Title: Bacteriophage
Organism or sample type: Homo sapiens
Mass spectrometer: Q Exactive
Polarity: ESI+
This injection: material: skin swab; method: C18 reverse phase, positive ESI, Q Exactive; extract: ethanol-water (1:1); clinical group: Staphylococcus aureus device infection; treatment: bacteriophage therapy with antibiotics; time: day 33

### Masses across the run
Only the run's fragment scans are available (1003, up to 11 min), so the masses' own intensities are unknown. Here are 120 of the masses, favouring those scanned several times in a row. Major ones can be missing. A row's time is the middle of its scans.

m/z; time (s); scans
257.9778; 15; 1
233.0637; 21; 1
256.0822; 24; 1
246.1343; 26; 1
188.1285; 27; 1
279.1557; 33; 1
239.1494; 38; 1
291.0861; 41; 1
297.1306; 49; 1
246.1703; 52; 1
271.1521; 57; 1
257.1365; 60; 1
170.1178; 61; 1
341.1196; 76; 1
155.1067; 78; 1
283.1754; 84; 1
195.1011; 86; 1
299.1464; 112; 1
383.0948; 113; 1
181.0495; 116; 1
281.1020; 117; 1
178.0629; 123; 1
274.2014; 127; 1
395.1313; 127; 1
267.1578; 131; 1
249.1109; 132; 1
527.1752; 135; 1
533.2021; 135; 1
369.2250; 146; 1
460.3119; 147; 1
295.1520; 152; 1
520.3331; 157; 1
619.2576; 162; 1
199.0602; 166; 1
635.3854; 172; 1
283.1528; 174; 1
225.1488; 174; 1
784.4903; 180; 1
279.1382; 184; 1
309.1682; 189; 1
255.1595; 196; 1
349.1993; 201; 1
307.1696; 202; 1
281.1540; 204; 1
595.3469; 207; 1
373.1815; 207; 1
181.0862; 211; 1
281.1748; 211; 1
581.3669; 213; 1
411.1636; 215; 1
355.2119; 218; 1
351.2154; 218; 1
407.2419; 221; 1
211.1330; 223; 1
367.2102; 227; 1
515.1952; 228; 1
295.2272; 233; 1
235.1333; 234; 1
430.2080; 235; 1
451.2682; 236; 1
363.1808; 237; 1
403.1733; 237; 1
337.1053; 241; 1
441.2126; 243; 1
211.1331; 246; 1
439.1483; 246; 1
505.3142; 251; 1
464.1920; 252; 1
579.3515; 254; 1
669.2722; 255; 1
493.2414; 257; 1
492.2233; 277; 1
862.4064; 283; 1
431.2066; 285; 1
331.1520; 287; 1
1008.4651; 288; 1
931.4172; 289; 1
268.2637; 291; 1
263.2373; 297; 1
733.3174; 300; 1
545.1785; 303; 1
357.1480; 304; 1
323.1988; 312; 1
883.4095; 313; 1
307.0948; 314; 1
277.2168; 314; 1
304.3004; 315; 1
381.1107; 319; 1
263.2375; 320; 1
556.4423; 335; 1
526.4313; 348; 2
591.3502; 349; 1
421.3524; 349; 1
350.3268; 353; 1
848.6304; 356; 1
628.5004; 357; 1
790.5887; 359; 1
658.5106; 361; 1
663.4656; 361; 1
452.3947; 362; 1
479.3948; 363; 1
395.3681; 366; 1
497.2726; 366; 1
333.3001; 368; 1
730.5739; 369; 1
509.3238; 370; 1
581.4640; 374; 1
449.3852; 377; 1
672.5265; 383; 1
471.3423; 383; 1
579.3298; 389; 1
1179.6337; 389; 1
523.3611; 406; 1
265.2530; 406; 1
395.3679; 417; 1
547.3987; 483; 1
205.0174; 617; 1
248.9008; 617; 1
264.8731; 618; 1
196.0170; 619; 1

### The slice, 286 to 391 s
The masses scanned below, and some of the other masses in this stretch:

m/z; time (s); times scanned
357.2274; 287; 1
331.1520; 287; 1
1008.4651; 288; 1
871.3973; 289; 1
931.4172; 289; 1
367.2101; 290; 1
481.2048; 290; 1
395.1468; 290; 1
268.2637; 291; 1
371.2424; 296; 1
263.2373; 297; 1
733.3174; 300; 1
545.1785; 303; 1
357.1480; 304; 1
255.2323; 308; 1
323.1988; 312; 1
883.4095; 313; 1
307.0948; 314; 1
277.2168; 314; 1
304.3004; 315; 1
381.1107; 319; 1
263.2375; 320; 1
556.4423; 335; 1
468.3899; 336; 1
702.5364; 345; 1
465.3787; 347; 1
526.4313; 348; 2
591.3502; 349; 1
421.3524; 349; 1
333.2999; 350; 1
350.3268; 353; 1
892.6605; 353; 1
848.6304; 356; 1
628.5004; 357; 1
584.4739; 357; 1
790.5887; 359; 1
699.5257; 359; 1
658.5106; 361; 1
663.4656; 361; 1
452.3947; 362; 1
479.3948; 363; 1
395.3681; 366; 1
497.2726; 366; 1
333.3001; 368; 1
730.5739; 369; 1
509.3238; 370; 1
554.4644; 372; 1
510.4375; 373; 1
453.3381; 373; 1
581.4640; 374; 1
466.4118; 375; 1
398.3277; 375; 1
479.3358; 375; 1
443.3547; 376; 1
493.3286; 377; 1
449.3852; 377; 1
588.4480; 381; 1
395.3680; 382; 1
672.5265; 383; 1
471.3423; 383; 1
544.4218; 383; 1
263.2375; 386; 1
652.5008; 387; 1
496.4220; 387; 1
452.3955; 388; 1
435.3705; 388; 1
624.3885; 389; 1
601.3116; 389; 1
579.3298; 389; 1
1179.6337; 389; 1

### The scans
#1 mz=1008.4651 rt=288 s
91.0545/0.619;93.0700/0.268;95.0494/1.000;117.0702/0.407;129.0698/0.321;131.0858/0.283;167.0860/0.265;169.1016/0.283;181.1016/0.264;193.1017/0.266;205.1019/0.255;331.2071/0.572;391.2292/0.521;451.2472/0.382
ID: Fragments with one fitting formula: 169.1016 C13H13+, 167.0860 C13H11+, 131.0858 C10H11+, 129.0698 C10H9+, 117.0702 C9H9+, 95.0494 C6H7O+, 93.0700 C7H9+, 91.0545 C7H7+. Often a marker: 91.0545 (benzyl or tropylium); isomers are possible. Formula: undetermined. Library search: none.

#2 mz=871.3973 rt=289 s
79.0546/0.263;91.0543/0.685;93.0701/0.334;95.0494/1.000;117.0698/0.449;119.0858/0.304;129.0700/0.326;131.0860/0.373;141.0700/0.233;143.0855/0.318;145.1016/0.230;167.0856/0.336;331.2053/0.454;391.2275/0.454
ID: Fragments with one fitting formula: 145.1016 C11H13+, 143.0855 C11H11+, 141.0700 C11H9+, 131.0860 C10H11+, 129.0700 C10H9+, 119.0858 C9H11+, 117.0698 C9H9+, 95.0494 C6H7O+, 93.0701 C7H9+, 91.0543 C7H7+, 79.0546 C6H7+. Often a marker: 91.0543 (benzyl or tropylium); isomers are possible. Formula: undetermined. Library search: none.

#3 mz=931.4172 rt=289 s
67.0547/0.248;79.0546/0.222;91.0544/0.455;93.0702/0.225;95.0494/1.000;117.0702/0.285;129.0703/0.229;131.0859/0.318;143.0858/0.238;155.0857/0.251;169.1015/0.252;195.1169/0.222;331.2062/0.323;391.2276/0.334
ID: Fragments with one fitting formula: 169.1015 C13H13+, 155.0857 C12H11+, 143.0858 C11H11+, 131.0859 C10H11+, 129.0703 C10H9+, 117.0702 C9H9+, 95.0494 C6H7O+, 93.0702 C7H9+, 91.0544 C7H7+, 79.0546 C6H7+, 67.0547 C5H7+. Often a marker: 91.0544 (benzyl or tropylium); isomers are possible. Formula: undetermined. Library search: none.

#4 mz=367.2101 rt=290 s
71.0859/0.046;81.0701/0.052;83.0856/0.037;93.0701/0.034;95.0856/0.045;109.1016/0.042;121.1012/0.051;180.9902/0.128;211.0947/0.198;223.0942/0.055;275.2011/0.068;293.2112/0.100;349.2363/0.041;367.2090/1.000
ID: Likely formula C18H32O6 ([M+Na]+, ion C18H32NaO6+).
Peaks:
- 71.0859 C5H11+
- 81.0701 C6H9+
- 83.0856 C6H11+
- 93.0701 C7H9+
- 95.0856 C7H11+
- 109.1016 C8H13+
- 121.1012 C9H13+
- 211.0947 C9H16NaO4+
- 223.0942 C10H16NaO4+
- 275.2011 C18H27O2+
- 293.2112 C18H29O3+
- 367.2090 C18H32NaO6+ precursor

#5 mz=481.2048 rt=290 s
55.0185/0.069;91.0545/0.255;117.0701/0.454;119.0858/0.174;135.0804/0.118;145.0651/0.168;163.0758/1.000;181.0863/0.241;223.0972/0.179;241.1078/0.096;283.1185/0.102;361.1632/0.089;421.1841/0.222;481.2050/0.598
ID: Mass differences fit C2H4O2 to 421.1841. Fragments with one fitting formula: 135.0804 C9H11O+, 119.0858 C9H11+, 117.0701 C9H9+, 91.0545 C7H7+. Often a marker: 91.0545 (benzyl or tropylium); isomers are possible. Candidate ion formulas, none certain: C22H34NaO10+ 0.35; C28H33O5S+ 0.19. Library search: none.

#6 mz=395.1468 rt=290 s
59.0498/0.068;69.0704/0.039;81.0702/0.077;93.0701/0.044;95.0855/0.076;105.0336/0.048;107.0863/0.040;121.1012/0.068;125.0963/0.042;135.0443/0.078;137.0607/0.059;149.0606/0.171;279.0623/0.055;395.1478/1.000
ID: Best ion formula, uncertain: C21H24NaO6+.
Peaks:
- 59.0498 C3H7O+
- 69.0704 C5H9+
- 81.0702 C6H9+
- 93.0701 C7H9+
- 95.0855 C7H11+
- 105.0336 C7H5O+
- 107.0863 C8H11+
- 121.1012 C9H13+
- 125.0963 C8H13O+
- 135.0443 C8H7O2+
- 137.0607 C8H9O2+
- 149.0606 C9H9O2+
- 279.0623 C15H12NaO4+
- 395.1478 C21H24NaO6+ precursor

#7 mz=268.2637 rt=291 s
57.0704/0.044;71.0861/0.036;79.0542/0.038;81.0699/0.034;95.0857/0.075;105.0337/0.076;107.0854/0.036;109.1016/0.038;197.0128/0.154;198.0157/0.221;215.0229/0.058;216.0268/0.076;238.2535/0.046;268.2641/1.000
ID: Best ion formula, uncertain: C17H34NO+. This spectrum alone may not be enough to confirm it.

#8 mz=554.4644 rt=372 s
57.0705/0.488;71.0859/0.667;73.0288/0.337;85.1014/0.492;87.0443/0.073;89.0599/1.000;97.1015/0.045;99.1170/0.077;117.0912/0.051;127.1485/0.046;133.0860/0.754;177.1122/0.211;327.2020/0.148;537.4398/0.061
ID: [M+NH4]+ of C29H60O8; a weak lead is CCCCCCCCCCCCCCCOCCOCCOCCOCCOCCOCCOCCO or something close to it.
Peaks:
- 57.0705 C4H9+
- 71.0859 C5H11+
- 73.0288 C3H5O2+
- 85.1014 C6H13+
- 87.0443 C4H7O2+
- 97.1015 C7H13+
- 99.1170 C7H15+
- 117.0912 C6H13O2+
- 127.1485 C9H19+
- 327.2020 C14H31O8+

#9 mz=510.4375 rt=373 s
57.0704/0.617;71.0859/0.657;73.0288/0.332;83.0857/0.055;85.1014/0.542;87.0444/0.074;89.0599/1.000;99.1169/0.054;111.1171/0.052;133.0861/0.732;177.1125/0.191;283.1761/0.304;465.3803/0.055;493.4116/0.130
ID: [M+NH4]+ of C27H56O7; a weak lead is CCCCCCCCCCCCCCCOCCOCCOCCOCCOCCOCCO or something close to it.
Peaks:
- 57.0704 C4H9+
- 71.0859 C5H11+
- 73.0288 C3H5O2+
- 83.0857 C6H11+
- 85.1014 C6H13+
- 87.0444 C4H7O2+
- 99.1169 C7H15+
- 111.1171 C8H15+
- 283.1761 C12H27O7+
- 465.3803 C25H53O7+
- 493.4116 C27H57O7+

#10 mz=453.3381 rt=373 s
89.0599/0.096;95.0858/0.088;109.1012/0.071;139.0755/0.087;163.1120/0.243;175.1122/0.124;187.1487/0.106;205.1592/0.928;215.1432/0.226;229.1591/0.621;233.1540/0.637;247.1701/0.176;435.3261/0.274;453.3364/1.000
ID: Ion formula C30H45O3+; adduct and structure open. This scan alone may not settle the call.
Peaks:
- 95.0858 C7H11+
- 109.1012 C8H13+
- 139.0755 C8H11O2+
- 163.1120 C11H15O+
- 175.1122 C12H15O+
- 187.1487 C14H19+
- 205.1592 C14H21O+
- 215.1432 C15H19O+
- 229.1591 C16H21O+
- 233.1540 C15H21O2+
- 247.1701 C16H23O2+
- 435.3261 C30H43O2+
- 453.3364 C30H45O3+ precursor

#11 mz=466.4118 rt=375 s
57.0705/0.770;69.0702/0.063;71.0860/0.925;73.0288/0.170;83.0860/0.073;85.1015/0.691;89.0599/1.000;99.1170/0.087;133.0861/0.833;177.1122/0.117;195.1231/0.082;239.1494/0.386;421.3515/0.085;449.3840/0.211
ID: [M+NH4]+ of C25H52O6; a weak lead is CCCCCCCCCCCCCCCOCCOCCOCCOCCOCCO or something close to it.
Peaks:
- 57.0705 C4H9+
- 69.0702 C5H9+
- 71.0860 C5H11+
- 73.0288 C3H5O2+
- 83.0860 C6H11+
- 85.1015 C6H13+
- 99.1170 C7H15+
- 195.1231 C8H19O5+
- 239.1494 C10H23O6+
- 449.3840 C25H53O6+

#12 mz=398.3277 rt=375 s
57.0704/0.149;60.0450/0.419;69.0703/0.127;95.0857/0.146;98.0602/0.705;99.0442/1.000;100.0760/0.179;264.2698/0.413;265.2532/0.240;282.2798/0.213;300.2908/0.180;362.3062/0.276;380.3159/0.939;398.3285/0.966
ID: Best ion formula, uncertain: C23H44NO4+.
Peaks:
- 57.0704 C4H9+
- 60.0450 C2H6NO+
- 69.0703 C5H9+
- 95.0857 C7H11+
- 98.0602 C5H8NO+
- 99.0442 C5H7O2+
- 100.0760 C5H10NO+
- 264.2698 C18H34N+
- 265.2532 C18H33O+
- 282.2798 C18H36NO+
- 300.2908 C18H38NO2+
- 362.3062 C23H40NO2+
- 380.3159 C23H42NO3+
- 398.3285 C23H44NO4+ precursor

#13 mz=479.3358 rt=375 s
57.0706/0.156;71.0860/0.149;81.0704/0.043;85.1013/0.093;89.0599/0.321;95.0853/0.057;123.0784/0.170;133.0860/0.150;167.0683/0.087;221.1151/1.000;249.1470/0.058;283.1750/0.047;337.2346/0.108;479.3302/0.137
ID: Best ion formula, uncertain: C26H48NaO6+. This scan alone may not settle the call.
Peaks:
- 57.0706 C4H9+
- 71.0860 C5H11+
- 81.0704 C6H9+
- 85.1013 C6H13+
- 95.0853 C7H11+
- 123.0784 C6H12NaO+
- 167.0683 C7H12NaO3+
- 221.1151 C11H18NaO3+
- 249.1470 C13H22NaO3+
- 337.2346 C18H34NaO4+
- 479.3302 C26H48NaO6+ precursor

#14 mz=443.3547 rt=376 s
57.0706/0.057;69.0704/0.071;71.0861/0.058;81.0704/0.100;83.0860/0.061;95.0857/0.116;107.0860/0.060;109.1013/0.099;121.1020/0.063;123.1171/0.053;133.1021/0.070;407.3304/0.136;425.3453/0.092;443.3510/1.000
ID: Mass differences fit H2O to 425.3453. Fragments with one fitting formula: 123.1171 C9H15+, 109.1013 C8H13+, 107.0860 C8H11+, 95.0857 C7H11+, 83.0860 C6H11+, 81.0704 C6H9+, 71.0861 C5H11+, 69.0704 C5H9+. Formula: undetermined. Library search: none.

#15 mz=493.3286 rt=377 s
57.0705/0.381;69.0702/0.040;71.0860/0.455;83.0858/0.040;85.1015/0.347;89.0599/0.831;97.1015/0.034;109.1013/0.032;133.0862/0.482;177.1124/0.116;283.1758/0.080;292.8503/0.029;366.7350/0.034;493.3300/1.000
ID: Best ion formula, uncertain: C30H46NaO4+. This ion alone may not settle the call.
Peaks:
- 57.0705 C4H9+
- 69.0702 C5H9+
- 71.0860 C5H11+
- 83.0858 C6H11+
- 85.1015 C6H13+
- 97.1015 C7H13+
- 493.3300 C30H46NaO4+ precursor

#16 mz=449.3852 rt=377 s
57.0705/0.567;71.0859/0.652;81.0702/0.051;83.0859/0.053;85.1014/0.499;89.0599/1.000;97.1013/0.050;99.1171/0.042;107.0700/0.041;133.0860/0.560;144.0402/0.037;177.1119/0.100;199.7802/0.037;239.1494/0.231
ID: Elutes with scan 11, and the two masses fit one molecule, C25H52O6, as [M+NH4]+ there and [M+H]+ here. [M+H]+ of C25H52O6; a weak lead is CCCCCCCCCCCCCCCOCCOCCOCCOCCOCCO or something close to it.
Peaks:
- 57.0705 C4H9+
- 71.0859 C5H11+
- 81.0702 C6H9+
- 83.0859 C6H11+
- 85.1014 C6H13+
- 97.1013 C7H13+
- 99.1171 C7H15+
- 107.0700 C4H11O3+
- 239.1494 C10H23O6+

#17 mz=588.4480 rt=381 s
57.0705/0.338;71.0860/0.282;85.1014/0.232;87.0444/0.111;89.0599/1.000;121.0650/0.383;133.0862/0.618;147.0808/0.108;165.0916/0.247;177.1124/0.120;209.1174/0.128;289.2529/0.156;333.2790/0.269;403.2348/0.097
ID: [M+NH4]+ of C32H58O8; a weak lead is CCCCCCCCCCCCc1ccc(OCCOCCOCCOCCOCCOCCOCCO)cc1 or something close to it.
Structure candidates for C32H58O8 [M+NH4]+, most likely first:
- CCCCCCCCCCCCc1ccc(OCCOCCOCCOCCOCCOCCOCCO)cc1: 0.09
- CCCCCCCCCCC(C)c1ccc(OCCOCCOCCOCCOCCOCCOCCO)cc1 (in silico): 0.03
- something else: 0.88
Peaks:
- 57.0705 C4H9+
- 71.0860 C5H11+
- 85.1014 C6H13+
- 87.0444 C4H7O2+
- 121.0650 C8H9O+
- 147.0808 C10H11O+
- 165.0916 C10H13O2+
- 209.1174 C12H17O3+
- 289.2529 C20H33O+

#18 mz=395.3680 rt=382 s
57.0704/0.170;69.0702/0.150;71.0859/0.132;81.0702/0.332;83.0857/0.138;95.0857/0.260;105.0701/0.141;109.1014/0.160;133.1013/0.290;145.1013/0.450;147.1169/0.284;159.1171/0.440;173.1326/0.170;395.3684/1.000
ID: Likely formula C29H50O2 ([M+H-2H2O]+, ion C29H47+).
Peaks:
- 57.0704 C4H9+
- 69.0702 C5H9+
- 71.0859 C5H11+
- 81.0702 C6H9+
- 83.0857 C6H11+
- 95.0857 C7H11+
- 105.0701 C8H9+
- 109.1014 C8H13+
- 133.1013 C10H13+
- 145.1013 C11H13+
- 147.1169 C11H15+
- 159.1171 C12H15+
- 173.1326 C13H17+
- 395.3684 C29H47+ precursor

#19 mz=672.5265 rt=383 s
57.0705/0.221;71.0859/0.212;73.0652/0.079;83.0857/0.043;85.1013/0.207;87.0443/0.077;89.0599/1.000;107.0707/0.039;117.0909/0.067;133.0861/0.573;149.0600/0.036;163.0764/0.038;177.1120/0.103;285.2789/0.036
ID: [M+NH4]+ of C34H70O11; a weak lead is CCCCCCCCCCCCCCOCCOCCOCCOCCOCCOCCOCCOCCOCCOCCO or something close to it.
Peaks:
- 57.0705 C4H9+
- 71.0859 C5H11+
- 73.0652 C4H9O+
- 83.0857 C6H11+
- 85.1013 C6H13+
- 87.0443 C4H7O2+
- 89.0599 C4H9O2+
- 117.0909 C6H13O2+
- 133.0861 C6H13O3+
- 177.1120 C8H17O4+

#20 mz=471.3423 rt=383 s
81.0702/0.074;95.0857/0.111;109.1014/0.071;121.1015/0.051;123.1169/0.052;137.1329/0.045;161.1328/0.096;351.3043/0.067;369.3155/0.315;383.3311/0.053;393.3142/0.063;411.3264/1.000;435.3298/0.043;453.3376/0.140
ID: Fragments with one fitting formula: 161.1328 C12H17+, 123.1169 C9H15+, 121.1015 C9H13+, 109.1014 C8H13+, 95.0857 C7H11+, 81.0702 C6H9+. Formula: undetermined. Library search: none.

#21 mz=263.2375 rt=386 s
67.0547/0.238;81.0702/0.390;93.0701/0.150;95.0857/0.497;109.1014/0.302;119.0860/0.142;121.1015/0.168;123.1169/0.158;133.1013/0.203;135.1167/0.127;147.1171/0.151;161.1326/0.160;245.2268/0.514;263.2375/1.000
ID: Ion formula C18H31O+; adduct and structure open.
Peaks:
- 67.0547 C5H7+
- 81.0702 C6H9+
- 93.0701 C7H9+
- 95.0857 C7H11+
- 109.1014 C8H13+
- 119.0860 C9H11+
- 121.1015 C9H13+
- 123.1169 C9H15+
- 133.1013 C10H13+
- 135.1167 C10H15+
- 147.1171 C11H15+
- 161.1326 C12H17+
- 245.2268 C18H29+
- 263.2375 C18H31O+ precursor

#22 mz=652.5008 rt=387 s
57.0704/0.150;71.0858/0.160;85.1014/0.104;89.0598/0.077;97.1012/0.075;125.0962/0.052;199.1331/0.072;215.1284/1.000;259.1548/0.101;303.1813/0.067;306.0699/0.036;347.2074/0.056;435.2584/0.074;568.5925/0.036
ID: Best ion formula, uncertain: C34H70NO10+.
Peaks:
- 57.0704 C4H9+
- 71.0858 C5H11+
- 85.1014 C6H13+
- 97.1012 C7H13+
- 125.0962 C8H13O+
- 199.1331 C11H19O3+
- 215.1284 C11H19O4+
- 259.1548 C13H23O5+
- 303.1813 C15H27O6+
- 347.2074 C17H31O7+

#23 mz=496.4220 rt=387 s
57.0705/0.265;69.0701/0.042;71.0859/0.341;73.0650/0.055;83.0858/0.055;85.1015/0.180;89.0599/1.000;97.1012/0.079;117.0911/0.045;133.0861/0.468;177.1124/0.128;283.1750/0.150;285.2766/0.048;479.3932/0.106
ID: [M+NH4]+ of C26H54O7; a weak lead is 3,6,9,12,15,18-Hexaoxadotriacontan-1-ol, CCCCCCCCCCCCCCOCCOCCOCCOCCOCCOCCO or something close to it.
Peaks:
- 57.0705 C4H9+
- 69.0701 C5H9+
- 71.0859 C5H11+
- 73.0650 C4H9O+
- 83.0858 C6H11+
- 85.1015 C6H13+
- 97.1012 C7H13+
- 117.0911 C6H13O2+
- 283.1750 C12H27O7+

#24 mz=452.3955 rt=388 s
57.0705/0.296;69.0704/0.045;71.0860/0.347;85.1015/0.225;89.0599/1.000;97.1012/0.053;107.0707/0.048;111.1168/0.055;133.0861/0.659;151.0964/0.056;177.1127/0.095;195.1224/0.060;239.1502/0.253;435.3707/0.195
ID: [M+NH4]+ of C24H50O6; a weak lead is CCCCCCCCCCCCCCOCCOCCOCCOCCOCCO or something close to it. Class: Organooxygen compounds.
Peaks:
- 57.0705 C4H9+
- 69.0704 C5H9+
- 71.0860 C5H11+
- 85.1015 C6H13+
- 97.1012 C7H13+
- 107.0707 C4H11O3+
- 111.1168 C8H15+
- 151.0964 C6H15O4+
- 195.1224 C8H19O5+
- 239.1502 C10H23O6+

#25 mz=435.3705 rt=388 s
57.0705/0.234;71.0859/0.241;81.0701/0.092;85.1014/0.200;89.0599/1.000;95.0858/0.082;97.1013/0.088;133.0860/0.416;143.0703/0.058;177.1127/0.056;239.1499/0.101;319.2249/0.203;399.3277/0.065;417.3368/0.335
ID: Appears at about the same time as scan 24, and together they fit one molecule, C24H50O6, as [M+NH4]+ there and [M+H]+ here. From this scan alone: Fragments with one fitting formula: 143.0703 C7H11O3+, 133.0860 C6H13O3+, 97.1013 C7H13+, 95.0858 C7H11+, 89.0599 C4H9O2+, 85.1014 C6H13+, 81.0701 C6H9+, 71.0859 C5H11+. Often a marker: 133.0860 (polyethylene glycol unit), 89.0599 (polyethylene glycol unit); isomers are possible. Formula: undetermined. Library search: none.

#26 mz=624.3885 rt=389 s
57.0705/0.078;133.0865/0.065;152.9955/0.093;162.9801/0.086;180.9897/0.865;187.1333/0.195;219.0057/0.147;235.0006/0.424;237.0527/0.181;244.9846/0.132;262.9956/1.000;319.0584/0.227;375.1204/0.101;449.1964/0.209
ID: Best ion formula, uncertain: C30H59NO10P+.
Peaks:
- 57.0705 C4H9+
- 133.0865 C6H13O3+
- 152.9955 C3H6O5P+
- 162.9801 C4H4O5P+
- 180.9897 C4H6O6P+
- 187.1333 C10H19O3+
- 219.0057 C7H8O6P+
- 235.0006 C7H8O7P+
- 237.0527 C8H14O6P+
- 244.9846 C8H6O7P+
- 262.9956 C8H8O8P+
- 319.0584 C12H16O8P+

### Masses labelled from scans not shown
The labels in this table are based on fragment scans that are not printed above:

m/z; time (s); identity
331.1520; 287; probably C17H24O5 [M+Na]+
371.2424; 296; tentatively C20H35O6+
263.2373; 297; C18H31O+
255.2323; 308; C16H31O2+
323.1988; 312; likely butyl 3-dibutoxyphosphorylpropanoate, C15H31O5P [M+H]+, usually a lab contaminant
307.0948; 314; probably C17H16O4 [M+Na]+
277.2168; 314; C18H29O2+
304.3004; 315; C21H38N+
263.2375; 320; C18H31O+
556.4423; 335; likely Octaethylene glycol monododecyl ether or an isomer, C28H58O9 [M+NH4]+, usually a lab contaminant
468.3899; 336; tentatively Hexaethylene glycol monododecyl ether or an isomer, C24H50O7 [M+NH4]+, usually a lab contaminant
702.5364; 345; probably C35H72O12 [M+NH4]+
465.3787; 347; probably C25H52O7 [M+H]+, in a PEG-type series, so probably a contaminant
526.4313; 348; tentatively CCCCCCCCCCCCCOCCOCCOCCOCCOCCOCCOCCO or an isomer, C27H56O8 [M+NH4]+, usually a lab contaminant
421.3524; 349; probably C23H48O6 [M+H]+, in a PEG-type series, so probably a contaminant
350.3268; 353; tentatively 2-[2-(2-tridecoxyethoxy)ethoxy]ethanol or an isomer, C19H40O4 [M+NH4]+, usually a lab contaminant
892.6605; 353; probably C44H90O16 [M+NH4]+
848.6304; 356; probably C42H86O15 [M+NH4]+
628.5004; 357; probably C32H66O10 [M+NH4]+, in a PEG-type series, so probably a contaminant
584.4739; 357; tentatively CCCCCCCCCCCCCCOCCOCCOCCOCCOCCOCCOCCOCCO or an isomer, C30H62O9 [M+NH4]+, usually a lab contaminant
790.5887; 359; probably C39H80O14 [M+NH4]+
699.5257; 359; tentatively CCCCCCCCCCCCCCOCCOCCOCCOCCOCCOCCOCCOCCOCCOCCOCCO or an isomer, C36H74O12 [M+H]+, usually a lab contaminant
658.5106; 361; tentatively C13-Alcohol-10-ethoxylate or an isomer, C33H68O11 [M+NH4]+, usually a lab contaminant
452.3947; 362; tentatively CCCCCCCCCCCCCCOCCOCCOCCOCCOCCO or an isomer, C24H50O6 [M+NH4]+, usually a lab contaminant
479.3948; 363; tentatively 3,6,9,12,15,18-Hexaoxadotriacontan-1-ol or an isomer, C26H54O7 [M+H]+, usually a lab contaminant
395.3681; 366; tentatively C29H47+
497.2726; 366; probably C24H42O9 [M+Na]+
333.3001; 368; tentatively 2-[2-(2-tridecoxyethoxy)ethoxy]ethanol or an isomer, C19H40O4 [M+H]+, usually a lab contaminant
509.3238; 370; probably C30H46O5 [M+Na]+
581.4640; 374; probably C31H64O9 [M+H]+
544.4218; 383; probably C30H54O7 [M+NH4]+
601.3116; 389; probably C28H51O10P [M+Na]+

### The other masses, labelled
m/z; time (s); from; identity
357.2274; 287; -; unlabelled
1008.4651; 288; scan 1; unlabelled
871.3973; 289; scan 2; unlabelled
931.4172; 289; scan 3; unlabelled
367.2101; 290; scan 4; probably C18H32O6 [M+Na]+
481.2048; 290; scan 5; unlabelled
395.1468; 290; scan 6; tentatively C21H24NaO6+
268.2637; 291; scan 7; tentatively C17H34NO+
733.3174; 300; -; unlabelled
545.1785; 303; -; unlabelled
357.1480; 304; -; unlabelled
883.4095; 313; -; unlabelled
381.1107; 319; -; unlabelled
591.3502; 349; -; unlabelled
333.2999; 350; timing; probably [M+H]+ of the molecule that gives 350.3268 (tentatively 2-[2-(2-tridecoxyethoxy)ethoxy]ethanol or an isomer), usually a lab contaminant
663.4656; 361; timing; probably [M+Na]+ of the molecule that gives 658.5106 (tentatively C13-Alcohol-10-ethoxylate or an isomer), usually a lab contaminant
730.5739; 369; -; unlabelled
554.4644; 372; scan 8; tentatively CCCCCCCCCCCCCCCOCCOCCOCCOCCOCCOCCOCCO or an isomer, C29H60O8 [M+NH4]+, usually a lab contaminant
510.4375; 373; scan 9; tentatively CCCCCCCCCCCCCCCOCCOCCOCCOCCOCCOCCO or an isomer, C27H56O7 [M+NH4]+, usually a lab contaminant
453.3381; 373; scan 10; probably C30H45O3+
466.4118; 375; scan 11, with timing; probably [M+NH4]+ of the molecule that gives 449.3852 (tentatively CCCCCCCCCCCCCCCOCCOCCOCCOCCOCCO or an isomer), usually a lab contaminant
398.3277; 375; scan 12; tentatively C23H44NO4+
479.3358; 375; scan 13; tentatively C26H48NaO6+
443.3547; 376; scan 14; unlabelled
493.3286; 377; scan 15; tentatively C30H46NaO4+
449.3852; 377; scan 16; tentatively CCCCCCCCCCCCCCCOCCOCCOCCOCCOCCO or an isomer, C25H52O6 [M+H]+, usually a lab contaminant
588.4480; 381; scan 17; tentatively CCCCCCCCCCCCc1ccc(OCCOCCOCCOCCOCCOCCOCCO)cc1 or an isomer, C32H58O8 [M+NH4]+, usually a lab contaminant
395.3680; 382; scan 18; probably C29H50O2 [M+H-2H2O]+
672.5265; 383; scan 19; tentatively CCCCCCCCCCCCCCOCCOCCOCCOCCOCCOCCOCCOCCOCCOCCO or an isomer, C34H70O11 [M+NH4]+, usually a lab contaminant
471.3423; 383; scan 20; unlabelled
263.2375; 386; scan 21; C18H31O+
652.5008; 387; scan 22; tentatively C34H70NO10+
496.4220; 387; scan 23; tentatively 3,6,9,12,15,18-Hexaoxadotriacontan-1-ol or an isomer, C26H54O7 [M+NH4]+, usually a lab contaminant
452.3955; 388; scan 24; tentatively CCCCCCCCCCCCCCOCCOCCOCCOCCOCCO or an isomer, C24H50O6 [M+NH4]+, usually a lab contaminant
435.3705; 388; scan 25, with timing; probably [M+H]+ of the molecule that gives 452.3955 (tentatively CCCCCCCCCCCCCCOCCOCCOCCOCCOCCO or an isomer), usually a lab contaminant
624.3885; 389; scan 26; tentatively C30H59NO10P+
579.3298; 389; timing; probably [M+H]+ of the molecule that gives 601.3116 (C28H51O10P)
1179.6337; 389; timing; probably [2M+Na]+ of the molecule that gives 601.3116 (C28H51O10P)

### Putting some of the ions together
- At 353 s, 2 masses probably come from one molecule, tentatively 2-[2-(2-tridecoxyethoxy)ethoxy]ethanol or an isomer (C19H40O4), usually a lab contaminant: 350.3268 [M+NH4]+ and 333.2999 [M+H]+.
- At 361 s, 2 masses probably come from one molecule, tentatively C13-Alcohol-10-ethoxylate or an isomer (C33H68O11), usually a lab contaminant: 658.5106 [M+NH4]+ and 663.4656 [M+Na]+.
- At 377 s, 2 masses probably come from one molecule, tentatively CCCCCCCCCCCCCCCOCCOCCOCCOCCOCCO or an isomer (C25H52O6), usually a lab contaminant: 449.3852 [M+H]+ and 466.4118 [M+NH4]+.
- At 388 s, 2 masses probably come from one molecule, tentatively CCCCCCCCCCCCCCOCCOCCOCCOCCOCCO or an isomer (C24H50O6), usually a lab contaminant: 452.3955 [M+NH4]+ and 435.3705 [M+H]+.
- At 389 s, 3 masses probably come from one molecule, C28H51O10P: 601.3116 [M+Na]+, 579.3298 [M+H]+ and 1179.6337 [2M+Na]+.